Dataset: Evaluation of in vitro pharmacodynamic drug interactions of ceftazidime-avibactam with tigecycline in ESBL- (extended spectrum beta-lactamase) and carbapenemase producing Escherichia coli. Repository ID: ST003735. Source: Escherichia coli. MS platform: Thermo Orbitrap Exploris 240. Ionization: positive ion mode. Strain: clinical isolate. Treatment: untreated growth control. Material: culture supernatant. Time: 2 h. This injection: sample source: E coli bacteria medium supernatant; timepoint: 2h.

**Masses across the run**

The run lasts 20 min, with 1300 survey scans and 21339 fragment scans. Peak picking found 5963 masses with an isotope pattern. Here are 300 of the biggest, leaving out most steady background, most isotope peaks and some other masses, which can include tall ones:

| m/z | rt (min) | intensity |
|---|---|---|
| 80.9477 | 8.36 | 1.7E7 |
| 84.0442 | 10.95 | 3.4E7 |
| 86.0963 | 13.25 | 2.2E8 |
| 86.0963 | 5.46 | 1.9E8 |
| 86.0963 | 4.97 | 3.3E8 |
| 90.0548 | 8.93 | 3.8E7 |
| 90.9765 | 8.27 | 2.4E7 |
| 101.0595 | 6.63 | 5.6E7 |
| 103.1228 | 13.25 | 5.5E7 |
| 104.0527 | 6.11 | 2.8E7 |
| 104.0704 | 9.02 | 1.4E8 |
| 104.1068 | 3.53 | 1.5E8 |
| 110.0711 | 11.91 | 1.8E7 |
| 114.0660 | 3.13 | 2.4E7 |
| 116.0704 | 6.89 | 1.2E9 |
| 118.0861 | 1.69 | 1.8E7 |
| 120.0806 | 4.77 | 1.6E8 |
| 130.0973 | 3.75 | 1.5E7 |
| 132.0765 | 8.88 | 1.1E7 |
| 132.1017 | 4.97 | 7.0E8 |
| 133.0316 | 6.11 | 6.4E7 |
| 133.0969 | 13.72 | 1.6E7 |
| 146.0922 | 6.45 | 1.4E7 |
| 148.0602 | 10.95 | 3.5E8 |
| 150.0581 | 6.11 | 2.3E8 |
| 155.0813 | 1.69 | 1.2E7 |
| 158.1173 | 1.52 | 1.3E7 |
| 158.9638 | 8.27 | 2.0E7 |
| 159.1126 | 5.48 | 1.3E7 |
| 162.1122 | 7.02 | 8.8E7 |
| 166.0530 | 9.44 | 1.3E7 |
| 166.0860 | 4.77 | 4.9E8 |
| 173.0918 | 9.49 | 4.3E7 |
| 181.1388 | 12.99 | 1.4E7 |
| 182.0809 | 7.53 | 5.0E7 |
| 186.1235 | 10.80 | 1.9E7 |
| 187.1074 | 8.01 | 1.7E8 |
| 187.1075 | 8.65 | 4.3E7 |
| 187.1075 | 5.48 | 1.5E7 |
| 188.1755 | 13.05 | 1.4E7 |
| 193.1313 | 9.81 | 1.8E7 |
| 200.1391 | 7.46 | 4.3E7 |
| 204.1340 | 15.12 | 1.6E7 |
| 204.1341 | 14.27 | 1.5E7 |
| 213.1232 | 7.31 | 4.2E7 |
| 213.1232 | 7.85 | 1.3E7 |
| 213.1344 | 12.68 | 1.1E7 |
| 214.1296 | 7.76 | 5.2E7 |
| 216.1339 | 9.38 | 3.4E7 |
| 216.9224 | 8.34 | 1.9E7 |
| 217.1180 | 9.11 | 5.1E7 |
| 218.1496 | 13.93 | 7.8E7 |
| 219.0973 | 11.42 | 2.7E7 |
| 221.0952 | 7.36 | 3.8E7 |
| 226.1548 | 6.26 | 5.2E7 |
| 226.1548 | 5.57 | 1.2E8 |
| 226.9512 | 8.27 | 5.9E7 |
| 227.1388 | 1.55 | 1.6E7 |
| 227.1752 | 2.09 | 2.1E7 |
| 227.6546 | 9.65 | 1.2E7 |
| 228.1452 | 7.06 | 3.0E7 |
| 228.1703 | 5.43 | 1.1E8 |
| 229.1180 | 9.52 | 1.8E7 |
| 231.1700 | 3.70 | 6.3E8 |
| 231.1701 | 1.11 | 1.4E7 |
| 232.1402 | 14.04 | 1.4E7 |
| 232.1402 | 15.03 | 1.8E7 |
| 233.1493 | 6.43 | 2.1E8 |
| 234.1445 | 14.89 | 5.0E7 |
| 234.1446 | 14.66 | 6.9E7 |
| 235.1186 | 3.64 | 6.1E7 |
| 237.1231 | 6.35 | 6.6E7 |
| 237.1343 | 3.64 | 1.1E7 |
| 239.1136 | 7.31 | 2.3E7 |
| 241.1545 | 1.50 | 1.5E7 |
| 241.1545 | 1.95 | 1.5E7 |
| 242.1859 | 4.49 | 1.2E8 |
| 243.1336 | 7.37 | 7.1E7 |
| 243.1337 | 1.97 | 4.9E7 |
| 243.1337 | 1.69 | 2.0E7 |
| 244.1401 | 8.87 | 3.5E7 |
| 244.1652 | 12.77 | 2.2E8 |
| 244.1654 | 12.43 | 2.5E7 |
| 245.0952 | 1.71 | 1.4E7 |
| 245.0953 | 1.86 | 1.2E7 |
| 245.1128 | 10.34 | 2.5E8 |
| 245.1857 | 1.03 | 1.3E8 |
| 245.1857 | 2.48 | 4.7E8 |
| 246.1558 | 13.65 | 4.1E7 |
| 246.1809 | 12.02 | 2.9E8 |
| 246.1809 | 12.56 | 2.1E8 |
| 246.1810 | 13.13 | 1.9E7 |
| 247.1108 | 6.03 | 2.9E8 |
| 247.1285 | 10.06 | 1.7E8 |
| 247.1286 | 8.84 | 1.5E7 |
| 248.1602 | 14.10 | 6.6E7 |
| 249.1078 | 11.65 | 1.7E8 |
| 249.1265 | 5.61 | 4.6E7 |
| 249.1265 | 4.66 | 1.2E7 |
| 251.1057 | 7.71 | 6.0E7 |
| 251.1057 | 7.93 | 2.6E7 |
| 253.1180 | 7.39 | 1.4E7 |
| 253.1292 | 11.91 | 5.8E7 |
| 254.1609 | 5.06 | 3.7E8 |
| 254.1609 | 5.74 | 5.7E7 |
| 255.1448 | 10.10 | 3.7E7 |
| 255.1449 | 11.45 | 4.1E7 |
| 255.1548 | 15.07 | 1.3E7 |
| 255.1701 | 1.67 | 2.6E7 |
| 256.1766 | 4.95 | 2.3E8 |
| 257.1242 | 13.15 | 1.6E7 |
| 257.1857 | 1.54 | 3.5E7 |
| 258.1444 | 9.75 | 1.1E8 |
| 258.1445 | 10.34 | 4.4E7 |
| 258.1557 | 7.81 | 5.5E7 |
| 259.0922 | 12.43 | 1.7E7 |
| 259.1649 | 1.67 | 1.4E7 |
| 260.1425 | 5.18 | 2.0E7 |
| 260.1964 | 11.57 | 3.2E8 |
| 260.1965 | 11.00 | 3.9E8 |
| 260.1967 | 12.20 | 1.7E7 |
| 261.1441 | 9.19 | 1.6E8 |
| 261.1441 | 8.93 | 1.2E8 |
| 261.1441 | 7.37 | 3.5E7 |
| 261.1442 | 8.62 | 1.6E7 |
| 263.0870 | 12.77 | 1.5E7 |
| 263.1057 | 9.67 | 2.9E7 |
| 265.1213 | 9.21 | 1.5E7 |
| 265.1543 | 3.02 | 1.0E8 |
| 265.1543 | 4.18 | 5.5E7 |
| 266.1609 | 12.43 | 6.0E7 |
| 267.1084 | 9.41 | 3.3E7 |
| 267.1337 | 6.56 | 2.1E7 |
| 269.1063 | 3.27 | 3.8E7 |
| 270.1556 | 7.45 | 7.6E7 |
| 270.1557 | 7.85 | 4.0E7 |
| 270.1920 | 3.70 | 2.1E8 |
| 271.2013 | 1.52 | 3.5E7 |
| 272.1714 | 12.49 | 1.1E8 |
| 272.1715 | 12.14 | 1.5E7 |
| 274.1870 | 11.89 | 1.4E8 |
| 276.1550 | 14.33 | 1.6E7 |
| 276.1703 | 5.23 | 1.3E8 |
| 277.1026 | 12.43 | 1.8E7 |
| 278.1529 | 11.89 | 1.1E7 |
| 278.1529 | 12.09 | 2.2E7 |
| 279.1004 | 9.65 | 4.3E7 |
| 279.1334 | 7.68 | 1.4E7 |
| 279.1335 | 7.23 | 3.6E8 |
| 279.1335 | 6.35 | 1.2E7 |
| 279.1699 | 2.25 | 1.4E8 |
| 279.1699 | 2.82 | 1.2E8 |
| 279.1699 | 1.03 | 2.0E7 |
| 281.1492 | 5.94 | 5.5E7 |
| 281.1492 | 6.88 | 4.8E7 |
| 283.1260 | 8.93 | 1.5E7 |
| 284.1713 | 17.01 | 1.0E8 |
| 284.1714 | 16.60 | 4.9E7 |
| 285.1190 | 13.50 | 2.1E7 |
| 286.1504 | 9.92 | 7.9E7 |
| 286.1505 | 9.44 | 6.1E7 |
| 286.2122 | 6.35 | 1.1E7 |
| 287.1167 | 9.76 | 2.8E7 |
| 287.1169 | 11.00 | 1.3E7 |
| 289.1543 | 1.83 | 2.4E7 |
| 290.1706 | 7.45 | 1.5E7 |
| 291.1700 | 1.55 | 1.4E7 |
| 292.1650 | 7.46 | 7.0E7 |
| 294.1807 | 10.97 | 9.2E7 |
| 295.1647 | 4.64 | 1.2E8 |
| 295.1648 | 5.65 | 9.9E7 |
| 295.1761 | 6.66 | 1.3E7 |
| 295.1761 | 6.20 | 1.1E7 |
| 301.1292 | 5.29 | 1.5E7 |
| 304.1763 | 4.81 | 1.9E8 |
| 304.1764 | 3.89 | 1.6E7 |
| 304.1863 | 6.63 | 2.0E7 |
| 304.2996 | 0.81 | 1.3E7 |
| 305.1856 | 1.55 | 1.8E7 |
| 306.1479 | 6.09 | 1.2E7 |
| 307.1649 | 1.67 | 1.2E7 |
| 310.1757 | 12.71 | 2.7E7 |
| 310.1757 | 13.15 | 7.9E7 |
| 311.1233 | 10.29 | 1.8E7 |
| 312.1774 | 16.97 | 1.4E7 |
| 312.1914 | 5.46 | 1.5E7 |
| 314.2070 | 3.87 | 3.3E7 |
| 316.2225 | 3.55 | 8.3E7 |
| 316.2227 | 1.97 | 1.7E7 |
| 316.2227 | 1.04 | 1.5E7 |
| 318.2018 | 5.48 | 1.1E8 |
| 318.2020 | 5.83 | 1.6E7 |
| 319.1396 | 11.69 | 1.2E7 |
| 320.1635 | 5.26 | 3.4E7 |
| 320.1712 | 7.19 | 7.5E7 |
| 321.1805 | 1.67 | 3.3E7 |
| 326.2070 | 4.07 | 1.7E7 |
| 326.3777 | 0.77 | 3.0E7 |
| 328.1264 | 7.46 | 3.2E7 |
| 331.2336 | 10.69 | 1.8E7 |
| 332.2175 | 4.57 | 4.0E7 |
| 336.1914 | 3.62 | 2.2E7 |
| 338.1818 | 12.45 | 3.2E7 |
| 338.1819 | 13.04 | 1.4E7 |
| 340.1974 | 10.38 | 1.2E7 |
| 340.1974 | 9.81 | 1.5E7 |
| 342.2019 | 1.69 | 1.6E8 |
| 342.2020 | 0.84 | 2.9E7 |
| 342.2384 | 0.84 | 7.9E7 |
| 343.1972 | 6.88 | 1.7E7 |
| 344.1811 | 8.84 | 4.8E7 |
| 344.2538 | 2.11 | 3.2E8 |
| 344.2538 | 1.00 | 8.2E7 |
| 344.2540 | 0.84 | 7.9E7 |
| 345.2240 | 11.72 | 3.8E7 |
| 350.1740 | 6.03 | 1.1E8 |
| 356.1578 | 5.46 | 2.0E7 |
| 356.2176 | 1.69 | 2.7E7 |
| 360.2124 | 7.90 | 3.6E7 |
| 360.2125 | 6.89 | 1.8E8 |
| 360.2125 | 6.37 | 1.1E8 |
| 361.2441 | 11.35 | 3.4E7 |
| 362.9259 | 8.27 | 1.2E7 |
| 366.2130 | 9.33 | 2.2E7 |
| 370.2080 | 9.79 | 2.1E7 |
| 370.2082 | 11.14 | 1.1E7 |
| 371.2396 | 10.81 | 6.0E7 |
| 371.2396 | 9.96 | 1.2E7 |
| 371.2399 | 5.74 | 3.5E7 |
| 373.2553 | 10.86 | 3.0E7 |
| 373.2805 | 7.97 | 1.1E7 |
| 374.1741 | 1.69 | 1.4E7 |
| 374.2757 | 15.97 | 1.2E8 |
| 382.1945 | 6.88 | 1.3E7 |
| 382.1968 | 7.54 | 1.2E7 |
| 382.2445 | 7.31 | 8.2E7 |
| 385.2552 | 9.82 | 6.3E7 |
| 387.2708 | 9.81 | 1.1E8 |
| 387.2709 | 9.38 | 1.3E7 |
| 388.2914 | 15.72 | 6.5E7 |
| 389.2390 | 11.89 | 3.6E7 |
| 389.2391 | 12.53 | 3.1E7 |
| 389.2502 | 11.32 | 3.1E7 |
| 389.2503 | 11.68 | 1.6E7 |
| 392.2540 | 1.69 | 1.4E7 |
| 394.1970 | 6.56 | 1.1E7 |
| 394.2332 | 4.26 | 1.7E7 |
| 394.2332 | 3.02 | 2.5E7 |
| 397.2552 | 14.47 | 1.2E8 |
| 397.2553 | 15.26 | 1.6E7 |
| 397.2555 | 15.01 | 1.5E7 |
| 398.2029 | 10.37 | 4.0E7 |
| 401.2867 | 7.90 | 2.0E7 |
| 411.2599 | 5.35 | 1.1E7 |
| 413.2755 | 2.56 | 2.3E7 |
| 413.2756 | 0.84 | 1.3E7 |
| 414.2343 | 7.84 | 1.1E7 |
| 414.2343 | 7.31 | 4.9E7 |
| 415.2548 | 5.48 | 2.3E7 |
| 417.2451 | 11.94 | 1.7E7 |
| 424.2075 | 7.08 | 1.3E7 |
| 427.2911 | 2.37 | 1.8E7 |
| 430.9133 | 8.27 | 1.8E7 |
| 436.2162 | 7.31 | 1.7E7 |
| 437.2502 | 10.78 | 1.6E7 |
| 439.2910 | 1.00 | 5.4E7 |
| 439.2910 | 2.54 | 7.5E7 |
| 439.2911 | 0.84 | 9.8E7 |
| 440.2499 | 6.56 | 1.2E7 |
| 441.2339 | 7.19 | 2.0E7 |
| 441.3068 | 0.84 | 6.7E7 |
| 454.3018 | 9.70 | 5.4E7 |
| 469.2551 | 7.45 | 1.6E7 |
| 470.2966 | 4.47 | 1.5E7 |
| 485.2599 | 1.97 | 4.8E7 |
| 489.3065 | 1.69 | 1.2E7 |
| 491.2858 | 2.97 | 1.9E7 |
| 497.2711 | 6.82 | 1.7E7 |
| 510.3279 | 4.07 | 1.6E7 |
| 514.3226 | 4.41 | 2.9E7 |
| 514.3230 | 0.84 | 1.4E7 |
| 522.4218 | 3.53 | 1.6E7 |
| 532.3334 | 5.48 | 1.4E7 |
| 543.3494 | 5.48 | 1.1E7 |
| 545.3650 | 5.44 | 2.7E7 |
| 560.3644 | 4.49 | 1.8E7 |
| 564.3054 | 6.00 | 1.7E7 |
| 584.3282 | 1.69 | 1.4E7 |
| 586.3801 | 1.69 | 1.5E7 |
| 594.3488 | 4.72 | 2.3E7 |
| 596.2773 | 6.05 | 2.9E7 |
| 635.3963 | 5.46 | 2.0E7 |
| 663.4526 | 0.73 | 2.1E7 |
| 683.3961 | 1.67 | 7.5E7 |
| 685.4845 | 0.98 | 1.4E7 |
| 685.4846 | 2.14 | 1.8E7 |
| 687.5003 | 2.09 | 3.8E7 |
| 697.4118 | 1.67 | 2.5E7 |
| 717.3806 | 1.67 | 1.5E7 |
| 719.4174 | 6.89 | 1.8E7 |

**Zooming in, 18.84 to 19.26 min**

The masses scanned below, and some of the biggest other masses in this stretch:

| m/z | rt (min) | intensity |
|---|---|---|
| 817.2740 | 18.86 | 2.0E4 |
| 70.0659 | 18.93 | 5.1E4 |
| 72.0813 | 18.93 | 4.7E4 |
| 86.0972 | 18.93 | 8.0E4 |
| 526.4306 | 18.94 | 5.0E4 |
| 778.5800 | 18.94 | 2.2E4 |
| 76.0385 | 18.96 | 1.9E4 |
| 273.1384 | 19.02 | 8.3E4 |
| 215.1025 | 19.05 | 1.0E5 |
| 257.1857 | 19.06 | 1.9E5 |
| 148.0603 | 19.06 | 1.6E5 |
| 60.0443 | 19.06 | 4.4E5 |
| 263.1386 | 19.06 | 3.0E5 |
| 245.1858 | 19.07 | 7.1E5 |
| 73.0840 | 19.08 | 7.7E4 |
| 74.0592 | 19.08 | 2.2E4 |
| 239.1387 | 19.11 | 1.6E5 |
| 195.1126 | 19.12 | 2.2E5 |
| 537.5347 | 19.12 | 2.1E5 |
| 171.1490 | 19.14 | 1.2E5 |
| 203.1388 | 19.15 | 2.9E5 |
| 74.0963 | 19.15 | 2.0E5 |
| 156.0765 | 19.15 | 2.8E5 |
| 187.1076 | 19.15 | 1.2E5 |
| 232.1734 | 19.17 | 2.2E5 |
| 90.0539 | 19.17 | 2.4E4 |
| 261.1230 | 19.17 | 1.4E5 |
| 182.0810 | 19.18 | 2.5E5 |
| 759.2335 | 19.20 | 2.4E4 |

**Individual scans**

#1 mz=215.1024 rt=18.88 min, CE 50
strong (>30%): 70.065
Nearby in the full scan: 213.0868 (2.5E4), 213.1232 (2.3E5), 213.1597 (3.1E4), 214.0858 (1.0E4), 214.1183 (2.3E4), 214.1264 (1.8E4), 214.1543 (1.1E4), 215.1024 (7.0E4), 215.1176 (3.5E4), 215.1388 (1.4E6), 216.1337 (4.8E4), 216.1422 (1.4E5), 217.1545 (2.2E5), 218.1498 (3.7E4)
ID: Likely formula C9H14N2O4 ([M+H]+, ion C9H15N2O4+). Class: Carboxylic acids and derivatives. The spectrum may be mixed.
Peaks: 70.065 C4H8N+
Possible structures (probability): N2-Succinyl-ornithine, NCCCC(NC(=O)CCC(=O)O)C(=O)O as [M+H-H2O]+ (8%) | CC(NC(=O)C1CCCN1C=O)C(=O)O as [M+H]+ (in silico) (7%) | none of these (85%)

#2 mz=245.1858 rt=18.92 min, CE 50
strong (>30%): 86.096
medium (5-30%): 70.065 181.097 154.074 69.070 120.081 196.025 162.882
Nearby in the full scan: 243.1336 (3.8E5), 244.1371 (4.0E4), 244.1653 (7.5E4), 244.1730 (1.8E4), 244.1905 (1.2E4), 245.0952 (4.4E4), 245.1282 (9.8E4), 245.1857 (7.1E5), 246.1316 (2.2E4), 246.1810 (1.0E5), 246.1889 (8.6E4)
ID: Tentatively H-Leu-Ile-OH, CCC(C)C(NC(=O)C(N)CC(C)C)C(=O)O or a related isomer (C12H24N2O3, [M+H]+).
Peaks: 120.081 C8H10N+ | 86.096 C5H12N+ | 70.065 C4H8N+ | 69.070 C5H9+

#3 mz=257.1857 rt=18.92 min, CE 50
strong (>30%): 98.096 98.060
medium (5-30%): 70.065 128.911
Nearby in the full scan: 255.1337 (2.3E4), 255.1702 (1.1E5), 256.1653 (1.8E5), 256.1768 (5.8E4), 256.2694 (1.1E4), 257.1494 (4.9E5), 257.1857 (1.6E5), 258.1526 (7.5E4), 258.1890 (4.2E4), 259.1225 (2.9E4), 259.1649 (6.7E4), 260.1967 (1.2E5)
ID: Ion formula probably C13H25N2O3+. The spectrum may be mixed.
Peaks: 98.096 C6H12N+ | 98.060 C5H8NO+ | 70.065 C4H8N+

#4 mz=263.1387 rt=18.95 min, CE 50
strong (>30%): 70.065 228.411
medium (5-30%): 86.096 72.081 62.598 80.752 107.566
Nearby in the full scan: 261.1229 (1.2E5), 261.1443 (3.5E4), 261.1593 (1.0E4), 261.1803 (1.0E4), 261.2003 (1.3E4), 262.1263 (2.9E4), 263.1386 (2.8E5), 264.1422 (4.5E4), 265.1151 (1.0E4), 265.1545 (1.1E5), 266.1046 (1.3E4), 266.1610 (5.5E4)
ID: Likely formula C14H18N2O3 ([M+H]+, ion C14H19N2O3+).
Peaks: 86.096 C5H12N+ | 72.081 C4H10N+ | 70.065 C4H8N+
Possible structures for C14H18N2O3 [M+H]+ (probability): Prolylyphenylalanine, O=C(O)C(Cc1ccccc1)NC(=O)C1CCCN1 (15%) | none of these (85%)

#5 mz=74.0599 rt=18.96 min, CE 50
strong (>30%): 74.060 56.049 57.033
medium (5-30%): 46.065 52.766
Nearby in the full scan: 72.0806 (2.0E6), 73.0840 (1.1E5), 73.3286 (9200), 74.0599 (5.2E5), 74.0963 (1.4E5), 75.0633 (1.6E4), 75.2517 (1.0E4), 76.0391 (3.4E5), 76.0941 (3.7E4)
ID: Likely formula C3H7NO ([M+H]+, ion C3H8NO+).
Peaks: 74.060 precursor | 57.033 C3H5O+ | 56.049 C3H6N+ | 46.065 C2H8N+
Possible structures for C3H7NO [M+H]+ (probability): Aminoacetone, CC(=O)CN (39%) | Propanamide, CCC(N)=O (9%) | 2-aminoprop-2-en-1-ol, C=C(N)CO (3%) | none of these (49%)

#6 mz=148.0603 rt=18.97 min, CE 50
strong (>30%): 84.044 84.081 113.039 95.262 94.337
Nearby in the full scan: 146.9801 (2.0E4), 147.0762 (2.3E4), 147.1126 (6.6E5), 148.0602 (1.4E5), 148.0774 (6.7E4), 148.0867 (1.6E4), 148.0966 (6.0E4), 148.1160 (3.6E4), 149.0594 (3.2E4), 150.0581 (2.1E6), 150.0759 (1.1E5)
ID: Likely formula C5H9NO4 ([M+H]+, ion C5H10NO4+). The spectrum may be mixed.

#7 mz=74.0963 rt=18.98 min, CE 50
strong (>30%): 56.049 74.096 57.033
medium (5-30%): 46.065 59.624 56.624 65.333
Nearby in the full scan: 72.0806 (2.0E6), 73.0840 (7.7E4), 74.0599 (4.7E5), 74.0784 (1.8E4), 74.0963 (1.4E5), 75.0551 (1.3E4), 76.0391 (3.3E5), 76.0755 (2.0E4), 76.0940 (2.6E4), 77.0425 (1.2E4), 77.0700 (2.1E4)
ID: Ion formula probably C4H12N+. The spectrum may be mixed.

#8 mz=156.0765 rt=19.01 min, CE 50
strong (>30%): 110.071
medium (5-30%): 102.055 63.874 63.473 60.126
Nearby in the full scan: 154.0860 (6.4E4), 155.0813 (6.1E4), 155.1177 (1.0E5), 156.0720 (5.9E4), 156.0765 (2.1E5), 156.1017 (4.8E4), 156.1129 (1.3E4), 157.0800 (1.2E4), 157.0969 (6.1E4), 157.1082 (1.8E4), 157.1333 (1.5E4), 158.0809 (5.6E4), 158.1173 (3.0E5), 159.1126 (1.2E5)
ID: [M+H]+ of C6H9N3O2, probably histidine, NC(Cc1c[nH]cn1)C(=O)O. A better scan would help confirm this.
Peaks: 110.071 C5H8N3+ histidine immonium | 102.055 C4H8NO2+
Possible structures for C6H9N3O2 [M+H]+ (probability): histidine, NC(Cc1c[nH]cn1)C(=O)O (88%) | none of these (12%)

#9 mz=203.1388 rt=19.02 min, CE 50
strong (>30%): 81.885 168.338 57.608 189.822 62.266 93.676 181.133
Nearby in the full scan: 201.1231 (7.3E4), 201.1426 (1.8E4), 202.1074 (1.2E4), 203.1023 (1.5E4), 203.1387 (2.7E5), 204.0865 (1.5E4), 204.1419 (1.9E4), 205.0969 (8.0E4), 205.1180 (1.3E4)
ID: Ion formula probably C9H19N2O3+. Much of the strong signal is not assigned to this ion.

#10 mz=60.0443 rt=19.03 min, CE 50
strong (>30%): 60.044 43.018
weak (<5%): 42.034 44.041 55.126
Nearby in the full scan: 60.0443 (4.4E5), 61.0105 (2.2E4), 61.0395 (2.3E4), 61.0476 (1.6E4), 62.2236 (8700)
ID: Ion formula C2H6NO+; adduct and structure open.
Peaks: 60.044 precursor | 43.018 C2H3O+ | 42.034 C2H4N+

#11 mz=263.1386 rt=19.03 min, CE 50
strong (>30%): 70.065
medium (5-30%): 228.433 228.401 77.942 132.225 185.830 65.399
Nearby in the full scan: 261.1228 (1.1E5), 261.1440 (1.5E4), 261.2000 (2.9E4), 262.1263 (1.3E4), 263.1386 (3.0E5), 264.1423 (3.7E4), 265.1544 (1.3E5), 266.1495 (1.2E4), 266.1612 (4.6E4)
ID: Ion formula probably C14H19N2O3+.
Peaks: 70.065 C4H8N+
Possible structures for C14H18N2O3 [M+H]+ (probability): Prolylyphenylalanine, O=C(O)C(Cc1ccccc1)NC(=O)C1CCCN1 (29%) | none of these (71%)

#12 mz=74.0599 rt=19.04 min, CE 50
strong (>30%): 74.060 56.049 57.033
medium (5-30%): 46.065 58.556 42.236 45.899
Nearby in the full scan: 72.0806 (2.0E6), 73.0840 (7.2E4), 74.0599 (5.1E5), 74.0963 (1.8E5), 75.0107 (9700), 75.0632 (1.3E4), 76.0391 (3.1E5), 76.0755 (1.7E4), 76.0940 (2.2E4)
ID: Likely formula C3H7NO ([M+H]+, ion C3H8NO+).
Peaks: 74.060 precursor | 57.033 C3H5O+ | 56.049 C3H6N+ | 46.065 C2H8N+
Possible structures for C3H7NO [M+H]+ (probability): Aminoacetone, CC(=O)CN (39%) | Propanamide, CCC(N)=O (9%) | 2-aminoprop-2-en-1-ol, C=C(N)CO (3%) | none of these (49%)

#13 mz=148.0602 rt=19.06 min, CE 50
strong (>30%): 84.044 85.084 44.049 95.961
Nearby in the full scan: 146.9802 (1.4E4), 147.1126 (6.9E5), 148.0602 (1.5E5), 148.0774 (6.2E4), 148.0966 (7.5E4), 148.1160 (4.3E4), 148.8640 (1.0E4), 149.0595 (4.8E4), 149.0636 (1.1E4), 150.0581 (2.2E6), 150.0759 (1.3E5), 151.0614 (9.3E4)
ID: Likely formula C5H9NO4 ([M+H]+, ion C5H10NO4+). The spectrum may be mixed.
Peaks: 84.044 C4H6NO+ | 44.049 C2H6N+
Possible structures for C5H9NO4 [M+H]+ (probability): glutamic acid, NC(CCC(=O)O)C(=O)O (43%) | none of these (57%)

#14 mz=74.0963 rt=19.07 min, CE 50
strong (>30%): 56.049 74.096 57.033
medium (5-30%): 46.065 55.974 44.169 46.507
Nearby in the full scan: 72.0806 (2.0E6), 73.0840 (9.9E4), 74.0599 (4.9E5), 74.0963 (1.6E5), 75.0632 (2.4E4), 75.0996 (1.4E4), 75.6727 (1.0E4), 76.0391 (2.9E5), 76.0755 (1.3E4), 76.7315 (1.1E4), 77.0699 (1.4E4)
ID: Ion formula probably C4H12N+. The spectrum may be mixed.

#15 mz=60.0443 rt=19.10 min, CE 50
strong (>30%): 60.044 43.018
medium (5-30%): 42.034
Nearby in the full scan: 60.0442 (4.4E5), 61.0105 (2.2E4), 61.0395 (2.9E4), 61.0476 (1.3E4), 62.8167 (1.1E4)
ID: Tentatively Acetamide, CC(N)=O or a related isomer (C2H5NO, [M+H]+). Class: Carboximidic acids and derivatives.
Peaks: 60.044 precursor | 43.018 C2H3O+ | 42.034 C2H4N+
Possible structures for C2H5NO [M+H]+ (probability): Acetamide, CC(N)=O (48%) | none of these (52%)

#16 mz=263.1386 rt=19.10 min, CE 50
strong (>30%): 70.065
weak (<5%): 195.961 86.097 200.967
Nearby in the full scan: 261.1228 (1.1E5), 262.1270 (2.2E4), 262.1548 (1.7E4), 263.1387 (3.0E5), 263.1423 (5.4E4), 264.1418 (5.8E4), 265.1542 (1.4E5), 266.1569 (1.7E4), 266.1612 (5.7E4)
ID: Ion formula probably C14H19N2O3+.
Peaks: 86.097 C5H12N+ | 70.065 C4H8N+
Possible structures for C14H18N2O3 [M+H]+ (probability): Prolylyphenylalanine, O=C(O)C(Cc1ccccc1)NC(=O)C1CCCN1 (29%) | none of these (71%)

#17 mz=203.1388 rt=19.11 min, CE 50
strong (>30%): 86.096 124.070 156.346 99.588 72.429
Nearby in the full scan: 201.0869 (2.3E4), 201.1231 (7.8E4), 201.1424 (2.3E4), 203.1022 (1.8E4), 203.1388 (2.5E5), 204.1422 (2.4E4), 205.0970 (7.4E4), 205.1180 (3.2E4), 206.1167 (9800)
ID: Ion formula C9H19N2O3+; adduct and structure open. A better scan would help confirm this. Much of the strong signal is not assigned to this ion.

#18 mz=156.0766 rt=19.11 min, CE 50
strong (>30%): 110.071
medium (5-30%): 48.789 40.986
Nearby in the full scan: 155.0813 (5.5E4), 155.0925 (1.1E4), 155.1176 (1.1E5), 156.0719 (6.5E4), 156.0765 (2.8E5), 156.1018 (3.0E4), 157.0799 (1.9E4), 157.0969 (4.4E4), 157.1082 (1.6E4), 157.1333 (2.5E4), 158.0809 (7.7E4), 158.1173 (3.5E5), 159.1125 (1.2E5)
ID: [M+H]+ of C6H9N3O2; best candidate, uncertain: histidine, NC(Cc1c[nH]cn1)C(=O)O. Class: Carboxylic acids and derivatives. A better scan would help confirm this.
Peaks: 110.071 C5H8N3+
Possible structures for C6H9N3O2 [M+H]+ (probability): histidine, NC(Cc1c[nH]cn1)C(=O)O (70%) | none of these (30%)

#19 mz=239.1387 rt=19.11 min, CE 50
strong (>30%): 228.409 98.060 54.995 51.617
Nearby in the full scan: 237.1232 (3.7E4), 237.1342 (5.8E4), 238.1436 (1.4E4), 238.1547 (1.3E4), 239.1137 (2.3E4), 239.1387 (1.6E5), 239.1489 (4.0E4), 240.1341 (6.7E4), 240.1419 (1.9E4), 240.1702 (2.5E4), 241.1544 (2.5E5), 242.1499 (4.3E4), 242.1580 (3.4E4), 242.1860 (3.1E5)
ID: Ion formula C12H19N2O3+; adduct and structure open. A better scan would help confirm this. Much of the strong signal is not assigned to this ion.

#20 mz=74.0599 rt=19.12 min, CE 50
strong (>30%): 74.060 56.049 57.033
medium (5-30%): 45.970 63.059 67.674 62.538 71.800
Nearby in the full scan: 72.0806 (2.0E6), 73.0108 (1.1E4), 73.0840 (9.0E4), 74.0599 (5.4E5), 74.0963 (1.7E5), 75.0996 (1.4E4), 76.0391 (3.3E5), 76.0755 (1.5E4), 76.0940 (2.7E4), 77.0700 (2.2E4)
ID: Likely formula C3H7NO ([M+H]+, ion C3H8NO+).
Peaks: 74.060 precursor | 57.033 C3H5O+ | 56.049 C3H6N+
Possible structures for C3H7NO [M+H]+ (probability): Propanamide, CCC(N)=O (8%) | N-Methylacetamide, CNC(C)=O (8%) | 2-aminoprop-2-en-1-ol, C=C(N)CO (8%) | Aminoacetone, CC(=O)CN (8%) | Acetone oxime, CC(C)=NO (7%) | none of these (61%)

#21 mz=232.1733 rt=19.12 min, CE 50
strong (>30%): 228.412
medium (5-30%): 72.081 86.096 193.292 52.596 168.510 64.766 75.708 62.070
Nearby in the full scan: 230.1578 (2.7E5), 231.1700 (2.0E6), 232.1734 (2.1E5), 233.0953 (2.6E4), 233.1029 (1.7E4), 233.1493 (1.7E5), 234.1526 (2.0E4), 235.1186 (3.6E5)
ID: Ion formula C11H23N2O3+; adduct and structure open. The selected precursor is its M+1 isotope peak.

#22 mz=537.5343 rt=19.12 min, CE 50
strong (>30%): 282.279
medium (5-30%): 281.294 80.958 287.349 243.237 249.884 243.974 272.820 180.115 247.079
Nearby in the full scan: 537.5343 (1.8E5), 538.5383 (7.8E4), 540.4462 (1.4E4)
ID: Ion formula probably C34H69N2O2+.
Peaks: 282.279 C18H36NO+ | 281.294 C18H37N2+
Possible structures for C34H68N2O2 [M+H]+ (probability): N-[2-(hexadecanoylamino)ethyl]hexadecanamide, CCCCCCCCCCCCCCCC(=O)NCCNC(=O)CCCCCCCCCCCCCCC (46%) | none of these (54%)

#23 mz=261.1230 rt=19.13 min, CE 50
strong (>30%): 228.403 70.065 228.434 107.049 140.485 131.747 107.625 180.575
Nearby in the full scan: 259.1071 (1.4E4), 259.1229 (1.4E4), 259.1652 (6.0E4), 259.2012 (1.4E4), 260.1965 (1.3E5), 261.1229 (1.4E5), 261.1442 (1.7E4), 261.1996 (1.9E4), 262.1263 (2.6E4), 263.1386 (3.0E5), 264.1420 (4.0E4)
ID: Ion formula C14H17N2O3+; adduct and structure open. Much of the strong signal is not assigned to this ion.

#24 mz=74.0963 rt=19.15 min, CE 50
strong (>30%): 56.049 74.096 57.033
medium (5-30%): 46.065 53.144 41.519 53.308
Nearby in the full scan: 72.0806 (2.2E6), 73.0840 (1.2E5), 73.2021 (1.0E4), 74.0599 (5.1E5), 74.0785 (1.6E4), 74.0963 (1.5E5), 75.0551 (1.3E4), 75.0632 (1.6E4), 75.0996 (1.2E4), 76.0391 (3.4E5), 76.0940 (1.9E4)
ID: Ion formula probably C4H12N+. The spectrum may be mixed.

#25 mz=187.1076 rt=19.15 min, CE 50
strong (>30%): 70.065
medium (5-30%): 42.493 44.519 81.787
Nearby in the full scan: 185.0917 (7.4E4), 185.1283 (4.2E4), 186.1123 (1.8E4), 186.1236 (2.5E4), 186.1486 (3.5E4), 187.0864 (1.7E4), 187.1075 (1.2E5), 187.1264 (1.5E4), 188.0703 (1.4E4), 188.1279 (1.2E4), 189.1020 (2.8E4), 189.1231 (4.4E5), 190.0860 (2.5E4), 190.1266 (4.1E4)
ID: Likely formula C8H14N2O3 ([M+H]+, ion C8H15N2O3+). A better scan would help confirm this.
Peaks: 70.065 C4H8N+
Possible structures for C8H14N2O3 [M+H]+ (probability): Alanyl-proline, CC(N)C(=O)N1CCCC1C(=O)O (30%) | Methyl prolylglycinate, COC(=O)CNC(=O)C1CCCN1 (5%) | none of these (65%)

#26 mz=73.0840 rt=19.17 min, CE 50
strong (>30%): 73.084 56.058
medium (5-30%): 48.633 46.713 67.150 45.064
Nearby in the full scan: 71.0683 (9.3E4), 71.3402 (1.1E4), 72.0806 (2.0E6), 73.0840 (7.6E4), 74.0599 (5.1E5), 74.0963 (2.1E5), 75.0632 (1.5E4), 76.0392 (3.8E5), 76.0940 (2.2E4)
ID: Ion formula C4H10N+; adduct and structure open. The selected precursor is its M+1 isotope peak.

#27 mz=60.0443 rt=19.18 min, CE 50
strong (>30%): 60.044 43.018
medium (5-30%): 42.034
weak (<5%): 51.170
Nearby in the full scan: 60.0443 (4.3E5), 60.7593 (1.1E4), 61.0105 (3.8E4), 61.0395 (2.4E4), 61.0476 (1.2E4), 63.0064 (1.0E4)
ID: Tentatively Acetamide, CC(N)=O or a related isomer (C2H5NO, [M+H]+).
Peaks: 60.044 precursor | 43.018 C2H3O+ | 42.034 C2H4N+
Possible structures for C2H5NO [M+H]+ (probability): Acetamide, CC(N)=O (48%) | none of these (52%)

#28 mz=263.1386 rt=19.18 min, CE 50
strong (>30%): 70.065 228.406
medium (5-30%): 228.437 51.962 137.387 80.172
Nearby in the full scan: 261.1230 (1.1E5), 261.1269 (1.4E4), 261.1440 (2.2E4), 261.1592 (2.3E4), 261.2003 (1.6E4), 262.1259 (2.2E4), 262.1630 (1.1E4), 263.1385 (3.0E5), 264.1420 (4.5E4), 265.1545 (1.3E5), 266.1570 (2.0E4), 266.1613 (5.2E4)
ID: Likely formula C14H18N2O3 ([M+H]+, ion C14H19N2O3+). A better scan would help confirm this.
Peaks: 70.065 C4H8N+
Possible structures for C14H18N2O3 [M+H]+ (probability): Prolylyphenylalanine, O=C(O)C(Cc1ccccc1)NC(=O)C1CCCN1 (10%) | none of these (90%)

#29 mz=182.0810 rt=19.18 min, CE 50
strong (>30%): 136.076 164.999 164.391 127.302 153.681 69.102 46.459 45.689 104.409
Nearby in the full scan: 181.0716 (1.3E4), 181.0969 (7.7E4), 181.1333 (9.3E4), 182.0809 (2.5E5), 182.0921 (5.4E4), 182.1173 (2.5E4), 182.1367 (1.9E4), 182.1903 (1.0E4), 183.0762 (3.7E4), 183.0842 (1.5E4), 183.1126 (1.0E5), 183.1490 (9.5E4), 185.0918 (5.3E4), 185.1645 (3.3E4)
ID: Likely formula C9H11NO3 ([M+H]+, ion C9H12NO3+). Much of the strong signal is not assigned to this ion.

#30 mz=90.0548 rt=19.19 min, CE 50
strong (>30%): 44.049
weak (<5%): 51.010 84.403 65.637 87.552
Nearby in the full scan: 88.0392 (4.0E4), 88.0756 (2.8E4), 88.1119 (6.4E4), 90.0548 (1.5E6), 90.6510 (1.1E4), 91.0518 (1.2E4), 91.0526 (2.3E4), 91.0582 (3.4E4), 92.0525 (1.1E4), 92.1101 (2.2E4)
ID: [M+H]+ of C3H7NO2; best candidate, uncertain: Alanine, CC(N)C(=O)O.
Peaks: 44.049 C2H6N+
Possible structures for C3H7NO2 [M+H]+ (probability): Alanine, CC(N)C(=O)O (51%) | Sarcosine, CNCC(=O)O (13%) | none of these (36%)

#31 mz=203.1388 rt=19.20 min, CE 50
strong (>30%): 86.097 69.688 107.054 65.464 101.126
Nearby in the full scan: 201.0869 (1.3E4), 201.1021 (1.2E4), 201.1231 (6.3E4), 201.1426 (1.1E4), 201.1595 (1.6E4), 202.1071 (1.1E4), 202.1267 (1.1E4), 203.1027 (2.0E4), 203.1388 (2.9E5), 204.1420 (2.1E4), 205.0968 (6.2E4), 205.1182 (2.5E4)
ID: Ion formula probably C9H19N2O3+. Much of the strong signal is not assigned to this ion.

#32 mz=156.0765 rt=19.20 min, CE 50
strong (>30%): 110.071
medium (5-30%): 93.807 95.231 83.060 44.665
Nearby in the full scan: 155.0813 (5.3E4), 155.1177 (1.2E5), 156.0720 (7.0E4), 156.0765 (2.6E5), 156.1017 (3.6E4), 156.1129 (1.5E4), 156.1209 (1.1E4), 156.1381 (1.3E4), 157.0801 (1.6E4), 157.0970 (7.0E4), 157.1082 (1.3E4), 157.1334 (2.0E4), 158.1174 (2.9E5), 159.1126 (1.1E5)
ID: [M+H]+ of C6H9N3O2; best candidate, uncertain: histidine, NC(Cc1c[nH]cn1)C(=O)O.
Peaks: 110.071 C5H8N3+ | 83.060 C4H7N2+
Possible structures for C6H9N3O2 [M+H]+ (probability): histidine, NC(Cc1c[nH]cn1)C(=O)O (55%) | none of these (45%)

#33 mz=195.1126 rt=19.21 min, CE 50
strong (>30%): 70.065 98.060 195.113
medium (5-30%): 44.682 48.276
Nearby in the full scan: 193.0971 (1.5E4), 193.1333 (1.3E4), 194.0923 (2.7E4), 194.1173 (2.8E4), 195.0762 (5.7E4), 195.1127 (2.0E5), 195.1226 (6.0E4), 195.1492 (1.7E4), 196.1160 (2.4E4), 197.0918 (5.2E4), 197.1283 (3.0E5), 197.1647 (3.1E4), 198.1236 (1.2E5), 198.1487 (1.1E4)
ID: Ion formula C10H15N2O2+; adduct and structure open.
Peaks: 195.113 precursor | 98.060 C5H8NO+ | 70.065 C4H8N+

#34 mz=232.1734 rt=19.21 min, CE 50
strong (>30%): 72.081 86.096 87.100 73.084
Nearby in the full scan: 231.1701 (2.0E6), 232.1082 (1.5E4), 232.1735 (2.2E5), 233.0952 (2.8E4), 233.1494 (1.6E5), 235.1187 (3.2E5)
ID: Tentatively ValylIsoleucine, CCC(C)C(NC(=O)C(N)C(C)C)C(=O)O or a related isomer (C11H22N2O3, [M+H]+). The selected precursor is its M+1 isotope peak.

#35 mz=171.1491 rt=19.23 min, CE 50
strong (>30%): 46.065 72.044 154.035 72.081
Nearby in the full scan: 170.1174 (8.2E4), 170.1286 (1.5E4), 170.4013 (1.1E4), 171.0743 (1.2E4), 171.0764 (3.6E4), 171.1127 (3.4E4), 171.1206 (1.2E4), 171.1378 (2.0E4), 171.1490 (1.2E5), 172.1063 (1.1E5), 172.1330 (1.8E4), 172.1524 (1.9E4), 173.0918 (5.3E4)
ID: Ion formula probably C9H19N2O+.
Peaks: 72.081 C4H10N+ | 72.044 C3H6NO+ | 46.065 C2H8N+
Possible structures for C9H18N2O [M+H]+ (probability): CC(C)C(N)C(=O)N1CCCC1 (24%) | none of these (76%)

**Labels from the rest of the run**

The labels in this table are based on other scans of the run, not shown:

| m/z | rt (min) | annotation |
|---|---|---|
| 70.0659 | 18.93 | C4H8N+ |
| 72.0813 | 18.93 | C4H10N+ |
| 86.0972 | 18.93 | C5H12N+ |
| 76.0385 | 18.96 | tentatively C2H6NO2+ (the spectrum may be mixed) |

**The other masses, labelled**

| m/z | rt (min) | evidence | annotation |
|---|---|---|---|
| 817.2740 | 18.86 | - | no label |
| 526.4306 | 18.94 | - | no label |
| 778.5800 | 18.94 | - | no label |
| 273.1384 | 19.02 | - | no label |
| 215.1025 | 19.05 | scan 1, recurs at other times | probably C9H14N2O4 [M+H]+ (the spectrum may be mixed) (perhaps background, or a peak's tail) |
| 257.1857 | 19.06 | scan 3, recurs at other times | tentatively C13H25N2O3+ (the spectrum may be mixed) (perhaps background, or a peak's tail) |
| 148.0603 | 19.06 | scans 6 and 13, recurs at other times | probably C5H9NO4 [M+H]+ (the spectrum may be mixed) (perhaps background, or a peak's tail) |
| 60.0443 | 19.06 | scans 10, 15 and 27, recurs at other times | tentatively Acetamide or an isomer, C2H5NO [M+H]+ (perhaps background, or a peak's tail) |
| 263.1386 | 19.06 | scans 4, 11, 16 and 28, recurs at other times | probably C14H18N2O3 [M+H]+ (perhaps background, or a peak's tail) |
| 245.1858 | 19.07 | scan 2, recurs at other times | tentatively H-Leu-Ile-OH or an isomer, C12H24N2O3 [M+H]+ (perhaps background, or a peak's tail) |
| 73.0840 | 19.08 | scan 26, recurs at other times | perhaps an isotope peak of C4H10N+ (perhaps background, or a peak's tail) |
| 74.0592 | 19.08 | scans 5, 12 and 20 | probably C3H7NO [M+H]+ |
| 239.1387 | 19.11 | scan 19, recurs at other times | probably C12H19N2O3+ (the spectrum may be mixed) (perhaps background, or a peak's tail) |
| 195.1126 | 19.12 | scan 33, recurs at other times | C10H15N2O2+ (perhaps background, or a peak's tail) |
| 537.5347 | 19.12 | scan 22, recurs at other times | tentatively C34H69N2O2+ (perhaps background, or a peak's tail) |
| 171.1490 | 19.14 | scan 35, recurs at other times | tentatively C9H19N2O+ (perhaps background, or a peak's tail) |
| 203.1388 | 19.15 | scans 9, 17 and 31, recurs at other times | tentatively C9H19N2O3+ (the spectrum may be mixed) (perhaps background, or a peak's tail) |
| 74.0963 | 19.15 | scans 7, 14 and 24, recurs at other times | tentatively C4H12N+ (the spectrum may be mixed) (perhaps background, or a peak's tail) |
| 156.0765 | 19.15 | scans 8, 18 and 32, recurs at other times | likely histidine, C6H9N3O2 [M+H]+ (perhaps background, or a peak's tail) |
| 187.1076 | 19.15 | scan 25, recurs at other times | probably C8H14N2O3 [M+H]+ (perhaps background, or a peak's tail) |
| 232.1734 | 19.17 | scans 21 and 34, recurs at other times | perhaps an isotope peak of C11H23N2O3+ (perhaps background, or a peak's tail) |
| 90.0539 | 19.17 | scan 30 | tentatively Alanine, C3H7NO2 [M+H]+ |
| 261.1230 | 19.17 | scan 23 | probably C14H17N2O3+ (the spectrum may be mixed) |
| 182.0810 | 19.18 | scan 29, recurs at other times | probably C9H11NO3 [M+H]+ (the spectrum may be mixed) (perhaps background, or a peak's tail) |
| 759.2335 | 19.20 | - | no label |